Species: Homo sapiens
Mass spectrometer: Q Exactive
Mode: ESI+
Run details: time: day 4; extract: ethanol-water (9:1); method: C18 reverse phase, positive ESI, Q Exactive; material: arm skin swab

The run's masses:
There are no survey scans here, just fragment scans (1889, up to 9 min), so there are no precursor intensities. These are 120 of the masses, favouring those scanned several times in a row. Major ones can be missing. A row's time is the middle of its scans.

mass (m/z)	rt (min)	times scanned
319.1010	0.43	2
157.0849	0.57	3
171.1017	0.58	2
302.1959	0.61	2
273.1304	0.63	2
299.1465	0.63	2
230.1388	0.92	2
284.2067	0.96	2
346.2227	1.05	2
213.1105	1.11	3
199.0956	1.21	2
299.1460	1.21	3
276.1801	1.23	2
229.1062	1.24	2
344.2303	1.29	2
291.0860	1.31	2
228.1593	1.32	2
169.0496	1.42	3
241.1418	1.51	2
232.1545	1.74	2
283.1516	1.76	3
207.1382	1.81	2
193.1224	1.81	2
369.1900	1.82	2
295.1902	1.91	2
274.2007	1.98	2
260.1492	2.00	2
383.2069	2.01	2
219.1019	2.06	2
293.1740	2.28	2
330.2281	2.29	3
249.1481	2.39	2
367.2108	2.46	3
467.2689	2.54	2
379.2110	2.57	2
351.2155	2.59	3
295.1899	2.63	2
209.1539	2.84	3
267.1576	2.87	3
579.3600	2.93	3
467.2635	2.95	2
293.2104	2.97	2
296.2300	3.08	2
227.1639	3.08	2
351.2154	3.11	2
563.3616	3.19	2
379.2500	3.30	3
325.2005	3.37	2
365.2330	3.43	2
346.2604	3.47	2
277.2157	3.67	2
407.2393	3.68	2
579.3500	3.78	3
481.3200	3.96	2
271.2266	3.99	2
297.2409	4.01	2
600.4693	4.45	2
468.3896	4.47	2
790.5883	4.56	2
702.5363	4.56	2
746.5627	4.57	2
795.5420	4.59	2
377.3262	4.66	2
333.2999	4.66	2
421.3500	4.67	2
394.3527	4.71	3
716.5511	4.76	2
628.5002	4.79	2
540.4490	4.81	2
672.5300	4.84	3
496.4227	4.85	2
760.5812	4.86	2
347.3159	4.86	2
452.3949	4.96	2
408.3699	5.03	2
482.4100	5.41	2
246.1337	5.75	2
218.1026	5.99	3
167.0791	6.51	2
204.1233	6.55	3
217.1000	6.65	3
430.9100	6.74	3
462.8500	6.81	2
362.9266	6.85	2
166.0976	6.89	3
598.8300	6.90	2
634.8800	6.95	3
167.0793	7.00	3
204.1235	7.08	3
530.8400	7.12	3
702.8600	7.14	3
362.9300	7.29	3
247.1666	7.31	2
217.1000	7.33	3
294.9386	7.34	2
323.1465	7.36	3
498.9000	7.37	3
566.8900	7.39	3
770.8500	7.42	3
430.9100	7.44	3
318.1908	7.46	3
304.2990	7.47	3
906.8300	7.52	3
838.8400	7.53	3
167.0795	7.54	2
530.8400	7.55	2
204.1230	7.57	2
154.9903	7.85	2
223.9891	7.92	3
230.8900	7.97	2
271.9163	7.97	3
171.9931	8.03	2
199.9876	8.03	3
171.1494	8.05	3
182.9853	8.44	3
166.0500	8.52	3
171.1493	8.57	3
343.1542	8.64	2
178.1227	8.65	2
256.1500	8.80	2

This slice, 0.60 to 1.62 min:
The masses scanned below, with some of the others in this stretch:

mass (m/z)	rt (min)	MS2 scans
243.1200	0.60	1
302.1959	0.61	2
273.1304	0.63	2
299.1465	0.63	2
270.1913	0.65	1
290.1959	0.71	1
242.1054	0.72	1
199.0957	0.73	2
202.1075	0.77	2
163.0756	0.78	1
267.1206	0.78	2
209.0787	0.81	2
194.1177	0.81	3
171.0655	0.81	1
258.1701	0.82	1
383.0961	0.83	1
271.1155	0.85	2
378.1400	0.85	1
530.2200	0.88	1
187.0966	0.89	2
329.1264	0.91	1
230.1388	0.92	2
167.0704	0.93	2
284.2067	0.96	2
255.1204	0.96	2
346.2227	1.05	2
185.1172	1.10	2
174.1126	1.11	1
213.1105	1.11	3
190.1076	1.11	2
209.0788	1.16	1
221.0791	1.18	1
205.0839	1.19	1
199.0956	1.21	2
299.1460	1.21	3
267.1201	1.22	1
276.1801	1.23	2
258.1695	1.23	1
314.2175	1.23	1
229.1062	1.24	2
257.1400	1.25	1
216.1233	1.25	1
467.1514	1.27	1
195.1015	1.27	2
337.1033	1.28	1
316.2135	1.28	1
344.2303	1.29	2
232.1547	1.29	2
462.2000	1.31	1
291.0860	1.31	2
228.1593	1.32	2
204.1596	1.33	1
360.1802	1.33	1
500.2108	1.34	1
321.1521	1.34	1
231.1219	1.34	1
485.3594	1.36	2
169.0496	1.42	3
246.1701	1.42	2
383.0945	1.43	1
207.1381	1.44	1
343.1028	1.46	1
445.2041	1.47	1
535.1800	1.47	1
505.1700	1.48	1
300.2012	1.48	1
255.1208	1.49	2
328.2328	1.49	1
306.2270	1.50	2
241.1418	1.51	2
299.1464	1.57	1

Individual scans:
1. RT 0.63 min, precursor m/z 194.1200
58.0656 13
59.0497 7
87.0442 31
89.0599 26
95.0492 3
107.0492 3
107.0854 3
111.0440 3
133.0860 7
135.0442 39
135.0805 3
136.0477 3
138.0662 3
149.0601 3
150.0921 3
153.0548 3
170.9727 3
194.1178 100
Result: Ion C11H16NO2+, likely [M+H]+ of C11H15NO2; structure open. Confidence 0.85.
Peak assignments: 194.1178 precursor | 150.0921 C9H12NO+ (loss of C2H4O) | 149.0601 C9H9O2+ (loss of C2H7N) | 135.0805 C9H11O+ (loss of C2H5NO) | 135.0442 C8H7O2+ (loss of C3H9N) | 111.0440 C6H7O2+ (loss of C5H9N) | 107.0854 C8H11+ (loss of C3H5NO2) | 107.0492 C7H7O+ (loss of C4H9NO) | 95.0492 C6H7O+ (loss of C5H9NO) | 87.0442 C4H7O2+ | 59.0497 C3H7O+ | 58.0656 C3H8N+

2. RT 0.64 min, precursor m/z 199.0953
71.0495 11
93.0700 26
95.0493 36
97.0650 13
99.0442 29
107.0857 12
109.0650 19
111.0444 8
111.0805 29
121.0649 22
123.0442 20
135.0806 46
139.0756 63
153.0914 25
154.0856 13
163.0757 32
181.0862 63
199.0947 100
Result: Low-mass fragments fit 111.0444 C6H7O2+, 107.0857 C8H11+, 93.0700 C7H9+, 71.0495 C4H7O+. Formula: undetermined. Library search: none.

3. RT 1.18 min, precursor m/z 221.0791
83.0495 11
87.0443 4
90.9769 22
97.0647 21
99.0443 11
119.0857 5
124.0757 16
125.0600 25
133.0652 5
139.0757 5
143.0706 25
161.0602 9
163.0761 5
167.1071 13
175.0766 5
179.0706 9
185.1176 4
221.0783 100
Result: Ion formula probably C10H14NaO4+. A better scan would help confirm this. Confidence 0.82.
Peak assignments: 221.0783 precursor | 179.0706 C10H11O3+ | 163.0761 C10H11O2+ | 161.0602 C10H9O2+ | 143.0706 C7H11O3+ (loss of C3H3NaO) | 139.0757 C8H11O2+ (loss of C2H3NaO2) | 133.0652 C9H9O+ | 125.0600 C7H9O2+ (loss of C3H5NaO2) | 119.0857 C9H11+ | 99.0443 C5H7O2+ | 97.0647 C6H9O+ | 87.0443 C4H7O2+ | 83.0495 C5H7O+
Candidates for C10H14O4 [M+Na]+, with the chance of each: 0.13 Guaifenesin, COc1ccccc1OCC(O)CO | 0.87 not listed

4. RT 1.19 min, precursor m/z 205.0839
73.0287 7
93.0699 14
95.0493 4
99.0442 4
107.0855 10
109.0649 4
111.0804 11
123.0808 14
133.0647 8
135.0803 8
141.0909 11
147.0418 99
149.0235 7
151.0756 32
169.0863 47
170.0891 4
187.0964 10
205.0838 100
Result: Ion formula probably C10H14NaO3+. A better scan would help confirm this. Confidence 0.85.
Peak assignments: 205.0838 precursor | 169.0863 C9H13O3+ (loss of CHNa) | 151.0756 C9H11O2+ (loss of CH3NaO) | 147.0418 C7H8NaO2+ (loss of C3H6O) | 141.0909 C8H13O2+ (loss of C2HNaO) | 135.0803 C9H11O+ (loss of CH3NaO2) | 133.0647 C9H9O+ | 111.0804 C7H11O+ (loss of C3H3NaO2) | 109.0649 C7H9O+ (loss of C3H5NaO2) | 107.0855 C8H11+ (loss of C2H3NaO3) | 99.0442 C5H7O2+ | 95.0493 C6H7O+ | 93.0699 C7H9+ | 73.0287 C3H5O2+

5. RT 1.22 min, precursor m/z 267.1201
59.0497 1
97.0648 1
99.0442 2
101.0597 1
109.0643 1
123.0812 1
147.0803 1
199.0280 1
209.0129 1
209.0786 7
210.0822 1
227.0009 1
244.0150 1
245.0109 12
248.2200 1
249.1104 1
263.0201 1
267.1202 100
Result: Ion C12H20NaO5+, likely [M+Na]+ of C12H20O5; structure open.

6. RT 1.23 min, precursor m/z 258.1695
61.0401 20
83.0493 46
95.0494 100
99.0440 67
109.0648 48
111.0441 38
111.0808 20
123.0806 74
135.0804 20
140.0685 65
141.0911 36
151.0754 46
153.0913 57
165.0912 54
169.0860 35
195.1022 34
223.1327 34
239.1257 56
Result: Composition C13H24NO4+; not identified further. A better scan would help confirm this. Confidence 0.90.
Peak assignments: 223.1327 C13H19O3+ (loss of H2O + NH3) | 195.1022 C11H15O3+ | 169.0860 C9H13O3+ (loss of C4H11NO) | 165.0912 C10H13O2+ | 153.0913 C9H13O2+ | 141.0911 C8H13O2+ | 135.0804 C9H11O+ | 111.0808 C7H11O+ | 111.0441 C6H7O2+ | 109.0648 C7H9O+ | 99.0440 C5H7O2+ | 95.0494 C6H7O+ | 83.0493 C5H7O+

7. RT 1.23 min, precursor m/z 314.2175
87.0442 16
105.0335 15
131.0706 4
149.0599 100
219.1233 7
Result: Ion formula probably C13H32NO7+. This ion alone may not settle the call. Confidence 0.73.
Peak assignments: 219.1233 C10H19O5+ | 149.0599 C9H9O2+ | 131.0706 C6H11O3+ | 105.0335 C7H5O+ | 87.0442 C4H7O2+

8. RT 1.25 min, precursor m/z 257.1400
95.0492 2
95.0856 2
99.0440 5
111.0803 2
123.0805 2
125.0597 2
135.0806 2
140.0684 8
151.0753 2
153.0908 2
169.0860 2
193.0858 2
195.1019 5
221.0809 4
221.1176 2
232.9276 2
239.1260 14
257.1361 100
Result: Low-mass fragments fit 95.0856 C7H11+. Formula: undetermined. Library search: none.

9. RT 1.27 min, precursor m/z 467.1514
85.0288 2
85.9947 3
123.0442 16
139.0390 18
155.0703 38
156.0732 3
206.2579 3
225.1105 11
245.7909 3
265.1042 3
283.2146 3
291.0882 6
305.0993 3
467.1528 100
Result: Ion formula probably C20H28NaO11+. A better scan would help confirm this. Confidence 0.68.
Peak assignments: 467.1528 precursor | 305.0993 C14H18NaO6+ | 291.0882 C15H15O6+ | 265.1042 C12H18NaO5+ | 225.1105 C10H18NaO4+ | 155.0703 C8H11O3+ | 139.0390 C7H7O3+ | 123.0442 C7H7O2+ | 85.0288 C4H5O2+
Candidates for C20H28O11 [M+Na]+, with the chance of each: 0.13 C=CC1C(OC2OC(CO)C(O)C(O)C2O)OC=C(C(=O)OC)C1C=CCC(=O)OC | 0.87 not listed

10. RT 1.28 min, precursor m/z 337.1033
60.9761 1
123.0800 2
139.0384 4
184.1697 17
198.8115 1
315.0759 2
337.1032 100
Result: Ion formula probably C18H18NaO5+. A better scan would help confirm this.

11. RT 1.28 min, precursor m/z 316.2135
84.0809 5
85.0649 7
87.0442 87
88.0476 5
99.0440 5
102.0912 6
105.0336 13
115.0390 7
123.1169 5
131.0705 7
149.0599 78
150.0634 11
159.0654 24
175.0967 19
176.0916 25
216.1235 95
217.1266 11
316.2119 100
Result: Ion C16H30NO5+, likely [M+H]+ of C16H29NO5; structure open. A better scan would help confirm this. Confidence 0.87.
Peak assignments: 316.2119 precursor | 216.1235 C10H18NO4+ | 176.0916 C7H14NO4+ | 175.0967 C8H15O4+ | 159.0654 C7H11O4+ | 149.0599 C9H9O2+ | 131.0705 C6H11O3+ | 123.1169 C9H15+ | 115.0390 C5H7O3+ | 105.0336 C7H5O+ | 102.0912 C5H12NO+ | 99.0440 C5H7O2+ | 87.0442 C4H7O2+ | 85.0649 C5H9O+ | 84.0809 C5H10N+
Candidates for C16H29NO5 [M+H]+, with the chance of each: 0.40 COC(=O)CCC(=O)OCCN1C(C)(C)CC(O)CC1(C)C | 0.05 C=C(CC(=O)OC)OOCCN1C(C)(C)CC(O)CC1(C)C | 0.03 COC(=O)CCC(=O)OCCN1C(C)(C)CCC(O)C1(C)C | 0.52 not listed

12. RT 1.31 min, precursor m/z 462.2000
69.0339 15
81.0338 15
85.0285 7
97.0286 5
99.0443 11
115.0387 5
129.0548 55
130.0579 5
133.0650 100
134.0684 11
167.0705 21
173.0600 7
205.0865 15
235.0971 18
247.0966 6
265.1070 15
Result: Ion C20H32NO11+, likely [M+NH4]+ of C20H28O11; structure open. Confidence 0.80.
Peak assignments: 265.1070 C14H17O5+ | 247.0966 C14H15O4+ | 235.0971 C13H15O4+ | 205.0865 C12H13O3+ | 173.0600 C11H9O2+ | 167.0705 C9H11O3+ | 133.0650 C9H9O+ | 129.0548 C6H9O3+ | 115.0387 C5H7O3+ | 99.0443 C5H7O2+ | 97.0286 C5H5O2+ | 85.0285 C4H5O2+ | 81.0338 C5H5O+ | 69.0339 C4H5O+

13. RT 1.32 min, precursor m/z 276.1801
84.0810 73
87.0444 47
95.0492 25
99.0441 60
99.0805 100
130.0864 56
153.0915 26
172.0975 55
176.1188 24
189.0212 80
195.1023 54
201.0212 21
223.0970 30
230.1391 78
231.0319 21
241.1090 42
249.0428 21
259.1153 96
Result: Ion formula probably C13H26NO5+. This ion alone may not settle the call. Confidence 0.76.
Peak assignments: 230.1391 C11H20NO4+ (loss of C2H6O) | 195.1023 C11H15O3+ | 176.1188 C12H16O+• | 172.0975 C8H14NO3+ | 130.0864 C6H12NO2+ | 99.0805 C6H11O+ | 99.0441 C5H7O2+ | 95.0492 C6H7O+ | 87.0444 C4H7O2+ | 84.0810 C5H10N+

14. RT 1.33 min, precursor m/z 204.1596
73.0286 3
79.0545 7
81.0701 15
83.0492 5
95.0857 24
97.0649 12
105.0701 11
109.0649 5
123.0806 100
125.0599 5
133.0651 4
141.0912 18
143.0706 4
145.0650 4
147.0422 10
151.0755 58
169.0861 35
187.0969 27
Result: Ion C10H22NO3+, likely [M+NH4]+ of C10H18O3; structure open. Confidence 0.78.
Peak assignments: 141.0912 C8H13O2+ | 109.0649 C7H9O+ | 105.0701 C8H9+ | 97.0649 C6H9O+ | 95.0857 C7H11+ | 83.0492 C5H7O+ | 81.0701 C6H9+ | 79.0545 C6H7+

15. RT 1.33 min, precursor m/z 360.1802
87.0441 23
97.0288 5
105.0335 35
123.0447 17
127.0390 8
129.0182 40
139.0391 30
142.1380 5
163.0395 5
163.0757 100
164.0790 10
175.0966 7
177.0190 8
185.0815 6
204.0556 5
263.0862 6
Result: Ion C20H26NO5+, likely [M+NH4]+ of C20H22O5; structure open. Confidence 0.88. Likely class: Benzene and substituted derivatives.
Peak assignments: 185.0815 C9H13O4+ | 177.0190 C9H5O4+ | 175.0966 C8H15O4+ | 163.0757 C10H11O2+ | 163.0395 C9H7O3+ | 139.0391 C7H7O3+ | 129.0182 C5H5O4+ | 127.0390 C6H7O3+ | 123.0447 C7H7O2+ | 105.0335 C7H5O+ | 97.0288 C5H5O2+ | 87.0441 C4H7O2+

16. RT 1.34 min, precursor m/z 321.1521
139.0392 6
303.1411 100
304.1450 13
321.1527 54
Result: Neutral losses: H2O to 303.1411. Formula candidates: C18H25O3S+, score 0.79. If right, neutral C18H24O3S, [M+H]+. If C18H25O3S+: assigned ions: 303.1411 C18H23O2S+, 139.0392 C7H7O3+. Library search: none.

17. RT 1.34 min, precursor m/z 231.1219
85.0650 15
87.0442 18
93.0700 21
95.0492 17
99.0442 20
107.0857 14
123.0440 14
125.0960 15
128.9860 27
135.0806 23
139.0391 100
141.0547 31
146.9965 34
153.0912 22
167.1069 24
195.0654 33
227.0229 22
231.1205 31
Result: Ion formula probably C11H19O5+. A better scan would help confirm this. Confidence 0.69.
Peak assignments: 231.1205 precursor | 167.1069 C10H15O2+ (loss of CH2O2 + H2O) | 153.0912 C9H13O2+ (loss of C2H6O3) | 141.0547 C7H9O3+ (loss of C4H10O2) | 135.0806 C9H11O+ | 123.0440 C7H7O2+ | 107.0857 C8H11+ | 99.0442 C5H7O2+ | 95.0492 C6H7O+ | 93.0700 C7H9+ | 87.0442 C4H7O2+ | 85.0650 C5H9O+

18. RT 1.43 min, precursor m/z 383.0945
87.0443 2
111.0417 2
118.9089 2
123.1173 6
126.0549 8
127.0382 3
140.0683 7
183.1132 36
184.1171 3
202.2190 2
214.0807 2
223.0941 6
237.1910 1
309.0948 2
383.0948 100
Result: Composition C15H20NaO10+; not identified further. A better scan would help confirm this.

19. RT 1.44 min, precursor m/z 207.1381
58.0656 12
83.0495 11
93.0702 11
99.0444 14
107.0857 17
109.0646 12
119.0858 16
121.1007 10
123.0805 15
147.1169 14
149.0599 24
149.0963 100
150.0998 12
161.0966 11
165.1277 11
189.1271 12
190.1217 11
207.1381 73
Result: Ion C13H19O2+, likely [M+H]+ of C13H18O2; structure open. Confidence 0.73.
Peak assignments: 207.1381 precursor | 189.1271 C13H17O+ (loss of H2O) | 165.1277 C11H17O+ (loss of C2H2O) | 161.0966 C11H13O+ (loss of C2H6O) | 149.0963 C10H13O+ (loss of C3H6O) | 149.0599 C9H9O2+ (loss of C4H10) | 147.1169 C11H15+ (loss of C2H4O2) | 121.1007 C9H13+ (loss of C4H6O2) | 119.0858 C9H11+ (loss of C4H8O2) | 109.0646 C7H9O+ (loss of C6H10O) | 107.0857 C8H11+ | 99.0444 C5H7O2+ | 93.0702 C7H9+ | 83.0495 C5H7O+

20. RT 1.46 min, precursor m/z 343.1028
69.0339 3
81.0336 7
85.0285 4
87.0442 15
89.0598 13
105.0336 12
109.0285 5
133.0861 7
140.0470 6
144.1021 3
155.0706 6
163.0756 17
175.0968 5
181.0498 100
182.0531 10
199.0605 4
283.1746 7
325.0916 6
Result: [M+H-H2O]+ of C15H20O10; a weak lead is COc1cc(C(=O)OCC2OC(O)C(O)C(O)C2O)cc(OC)c1O or something close to it. Confidence 0.55. Likely class: Tannins.
Peak assignments: 325.0916 C15H17O8+ (loss of H2O) | 181.0498 C9H9O4+ | 175.0968 C8H15O4+ | 163.0756 C10H11O2+ | 155.0706 C8H11O3+ | 133.0861 C6H13O3+ | 109.0285 C6H5O2+ | 105.0336 C7H5O+ | 89.0598 C4H9O2+ | 87.0442 C4H7O2+ | 85.0285 C4H5O2+ | 81.0336 C5H5O+

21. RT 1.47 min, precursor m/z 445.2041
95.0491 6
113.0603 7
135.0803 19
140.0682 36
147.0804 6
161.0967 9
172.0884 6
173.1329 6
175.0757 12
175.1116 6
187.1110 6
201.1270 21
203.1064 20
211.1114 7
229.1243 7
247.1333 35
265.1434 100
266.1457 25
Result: [M+H]+ of C21H32O10; probably dihydrophaseic acid 4-O-glucoside, CC(C=CC1(O)C2(C)COC1(C)CC(OC1OC(CO)C(O)C(O)C1O)C2)=CC(=O)O or a near isomer. Confidence 0.80. Likely class: Prenol lipids.
Peak assignments: 265.1434 C15H21O4+ | 247.1333 C15H19O3+ | 211.1114 C15H15O+ | 203.1064 C13H15O2+ | 201.1270 C14H17O+ | 187.1110 C13H15O+ | 175.1116 C12H15O+ | 175.0757 C11H11O2+ | 173.1329 C13H17+ | 161.0967 C11H13O+ | 147.0804 C10H11O+ | 135.0803 C9H11O+ | 113.0603 C6H9O2+ | 95.0491 C6H7O+

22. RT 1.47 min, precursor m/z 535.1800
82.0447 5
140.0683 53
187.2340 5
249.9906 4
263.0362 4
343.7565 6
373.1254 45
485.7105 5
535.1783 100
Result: Ion formula probably C24H32NaO12+.

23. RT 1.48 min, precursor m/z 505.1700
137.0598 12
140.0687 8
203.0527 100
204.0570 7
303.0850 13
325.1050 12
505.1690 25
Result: [M+Na]+ of C23H30O11; a weak lead is Hovetrichoside A, COc1cc(C(CO)C(OC2OC(CO)C(O)C(O)C2O)c2ccc(O)c(OC)c2)ccc1O or something close to it. Confidence 0.60. Likely class: Stilbenes.
Peak assignments: 505.1690 precursor | 325.1050 C17H18NaO5+ | 203.0527 C6H12NaO6+ | 137.0598 C8H9O2+

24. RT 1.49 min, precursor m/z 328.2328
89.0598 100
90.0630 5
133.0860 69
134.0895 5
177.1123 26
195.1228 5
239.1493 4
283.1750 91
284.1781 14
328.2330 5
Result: [M+NH4]+ of C14H30O7; best candidate, uncertain: CCOCCOCCOCCOCCOCCOCCO. Confidence 0.63. Likely class: Organooxygen compounds.
Peak assignments: 328.2330 precursor | 283.1750 C12H27O7+ (loss of C2H7N) | 239.1493 C10H23O6+ (loss of C4H11NO) | 195.1228 C8H19O5+ | 177.1123 C8H17O4+ | 133.0860 C6H13O3+ | 89.0598 C4H9O2+
Candidates for C14H30O7 [M+NH4]+, with the chance of each: 0.63 CCOCCOCCOCCOCCOCCOCCO | 0.37 not listed

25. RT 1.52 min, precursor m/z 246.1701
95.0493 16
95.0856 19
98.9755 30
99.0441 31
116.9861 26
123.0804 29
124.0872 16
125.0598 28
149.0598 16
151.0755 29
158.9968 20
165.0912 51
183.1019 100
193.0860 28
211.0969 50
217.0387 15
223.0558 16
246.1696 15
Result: Ion C12H24NO4+, likely [M+NH4]+ of C12H20O4; structure open. Confidence 0.78.
Peak assignments: 246.1696 precursor | 183.1019 C10H15O3+ | 165.0912 C10H13O2+ | 151.0755 C9H11O2+ | 125.0598 C7H9O2+ | 99.0441 C5H7O2+ | 95.0856 C7H11+ | 95.0493 C6H7O+

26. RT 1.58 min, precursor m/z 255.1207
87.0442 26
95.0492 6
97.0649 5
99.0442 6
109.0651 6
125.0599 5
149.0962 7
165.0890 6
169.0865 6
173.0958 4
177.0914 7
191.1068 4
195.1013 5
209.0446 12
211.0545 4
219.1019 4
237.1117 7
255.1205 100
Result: Low-mass fragments fit 87.0442 C4H7O2+. Formula: undetermined. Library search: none.

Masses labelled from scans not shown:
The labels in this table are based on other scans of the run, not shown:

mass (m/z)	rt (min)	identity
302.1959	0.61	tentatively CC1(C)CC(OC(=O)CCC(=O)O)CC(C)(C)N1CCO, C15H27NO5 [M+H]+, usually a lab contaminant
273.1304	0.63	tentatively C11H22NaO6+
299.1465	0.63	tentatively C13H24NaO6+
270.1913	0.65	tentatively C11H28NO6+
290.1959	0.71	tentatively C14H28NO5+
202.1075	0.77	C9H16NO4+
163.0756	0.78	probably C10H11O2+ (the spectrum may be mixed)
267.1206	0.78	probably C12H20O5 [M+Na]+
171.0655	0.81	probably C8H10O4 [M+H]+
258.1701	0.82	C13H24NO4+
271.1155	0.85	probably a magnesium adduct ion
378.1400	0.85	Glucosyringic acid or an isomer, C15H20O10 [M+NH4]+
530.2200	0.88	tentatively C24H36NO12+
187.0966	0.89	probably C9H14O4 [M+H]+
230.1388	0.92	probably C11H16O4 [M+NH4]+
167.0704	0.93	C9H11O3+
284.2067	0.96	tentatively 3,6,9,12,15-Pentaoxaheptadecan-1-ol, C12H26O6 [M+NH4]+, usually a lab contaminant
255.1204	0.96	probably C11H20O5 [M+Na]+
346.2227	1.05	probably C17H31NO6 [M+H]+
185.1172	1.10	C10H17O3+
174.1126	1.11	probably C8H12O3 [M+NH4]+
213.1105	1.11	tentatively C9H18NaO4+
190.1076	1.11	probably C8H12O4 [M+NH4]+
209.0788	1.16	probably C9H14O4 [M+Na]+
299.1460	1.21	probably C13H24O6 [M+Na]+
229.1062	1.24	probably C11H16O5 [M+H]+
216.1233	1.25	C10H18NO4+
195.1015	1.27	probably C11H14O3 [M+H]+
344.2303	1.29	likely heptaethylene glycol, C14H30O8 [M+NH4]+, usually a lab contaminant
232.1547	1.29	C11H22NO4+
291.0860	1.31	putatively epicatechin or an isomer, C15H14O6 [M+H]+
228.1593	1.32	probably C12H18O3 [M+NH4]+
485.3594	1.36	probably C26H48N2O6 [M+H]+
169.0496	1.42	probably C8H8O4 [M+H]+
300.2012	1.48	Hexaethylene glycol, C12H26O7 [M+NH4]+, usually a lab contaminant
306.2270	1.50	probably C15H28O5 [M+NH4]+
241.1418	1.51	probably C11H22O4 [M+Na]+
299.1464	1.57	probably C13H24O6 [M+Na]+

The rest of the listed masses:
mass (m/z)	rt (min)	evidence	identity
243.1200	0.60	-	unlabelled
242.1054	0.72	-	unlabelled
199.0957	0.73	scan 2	unlabelled
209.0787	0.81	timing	probably [M+Na]+ of the molecule that gives 187.0966 (C9H14O4)
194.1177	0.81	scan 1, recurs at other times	probably C11H15NO2 [M+H]+ (perhaps background, or a peak's tail)
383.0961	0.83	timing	probably [M+Na]+ of the molecule that gives 378.1400 (Glucosyringic acid or an isomer)
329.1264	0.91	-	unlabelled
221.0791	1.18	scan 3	tentatively C10H14NaO4+
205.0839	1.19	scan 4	tentatively C10H14NaO3+
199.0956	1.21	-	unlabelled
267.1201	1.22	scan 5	probably C12H20O5 [M+Na]+
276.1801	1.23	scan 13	tentatively C13H26NO5+
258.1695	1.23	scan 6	probably C13H24NO4+
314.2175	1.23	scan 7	tentatively C13H32NO7+
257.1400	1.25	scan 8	unlabelled
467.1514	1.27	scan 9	tentatively C20H28NaO11+
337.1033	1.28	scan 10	tentatively C18H18NaO5+
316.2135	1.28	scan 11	probably C16H29NO5 [M+H]+
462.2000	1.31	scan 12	probably C20H28O11 [M+NH4]+
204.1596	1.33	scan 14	probably C10H18O3 [M+NH4]+
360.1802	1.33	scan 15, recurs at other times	probably C20H22O5 [M+NH4]+ (perhaps background, or a peak's tail)
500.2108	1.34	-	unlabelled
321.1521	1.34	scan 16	unlabelled
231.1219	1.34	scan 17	tentatively C11H19O5+
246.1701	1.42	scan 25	probably C12H20O4 [M+NH4]+
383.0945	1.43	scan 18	probably C15H20NaO10+
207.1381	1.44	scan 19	probably C13H18O2 [M+H]+
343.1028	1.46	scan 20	tentatively COc1cc(C(=O)OCC2OC(O)C(O)C(O)C2O)cc(OC)c1O or an isomer, C15H20O10 [M+H-H2O]+
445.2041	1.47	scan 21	likely dihydrophaseic acid 4-O-glucoside or an isomer, C21H32O10 [M+H]+
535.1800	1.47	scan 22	tentatively C24H32NaO12+
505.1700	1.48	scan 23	tentatively Hovetrichoside A or an isomer, C23H30O11 [M+Na]+
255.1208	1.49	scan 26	unlabelled
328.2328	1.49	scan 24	tentatively CCOCCOCCOCCOCCOCCOCCO, C14H30O7 [M+NH4]+, usually a lab contaminant

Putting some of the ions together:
- At 0.85 min, 2 masses probably come from one molecule, Glucosyringic acid or an isomer (C15H20O10): 378.1400 [M+NH4]+ and 383.0961 [M+Na]+.
- At 0.89 min, 2 masses probably come from one molecule, C9H14O4: 187.0966 [M+H]+ and 209.0787 [M+Na]+.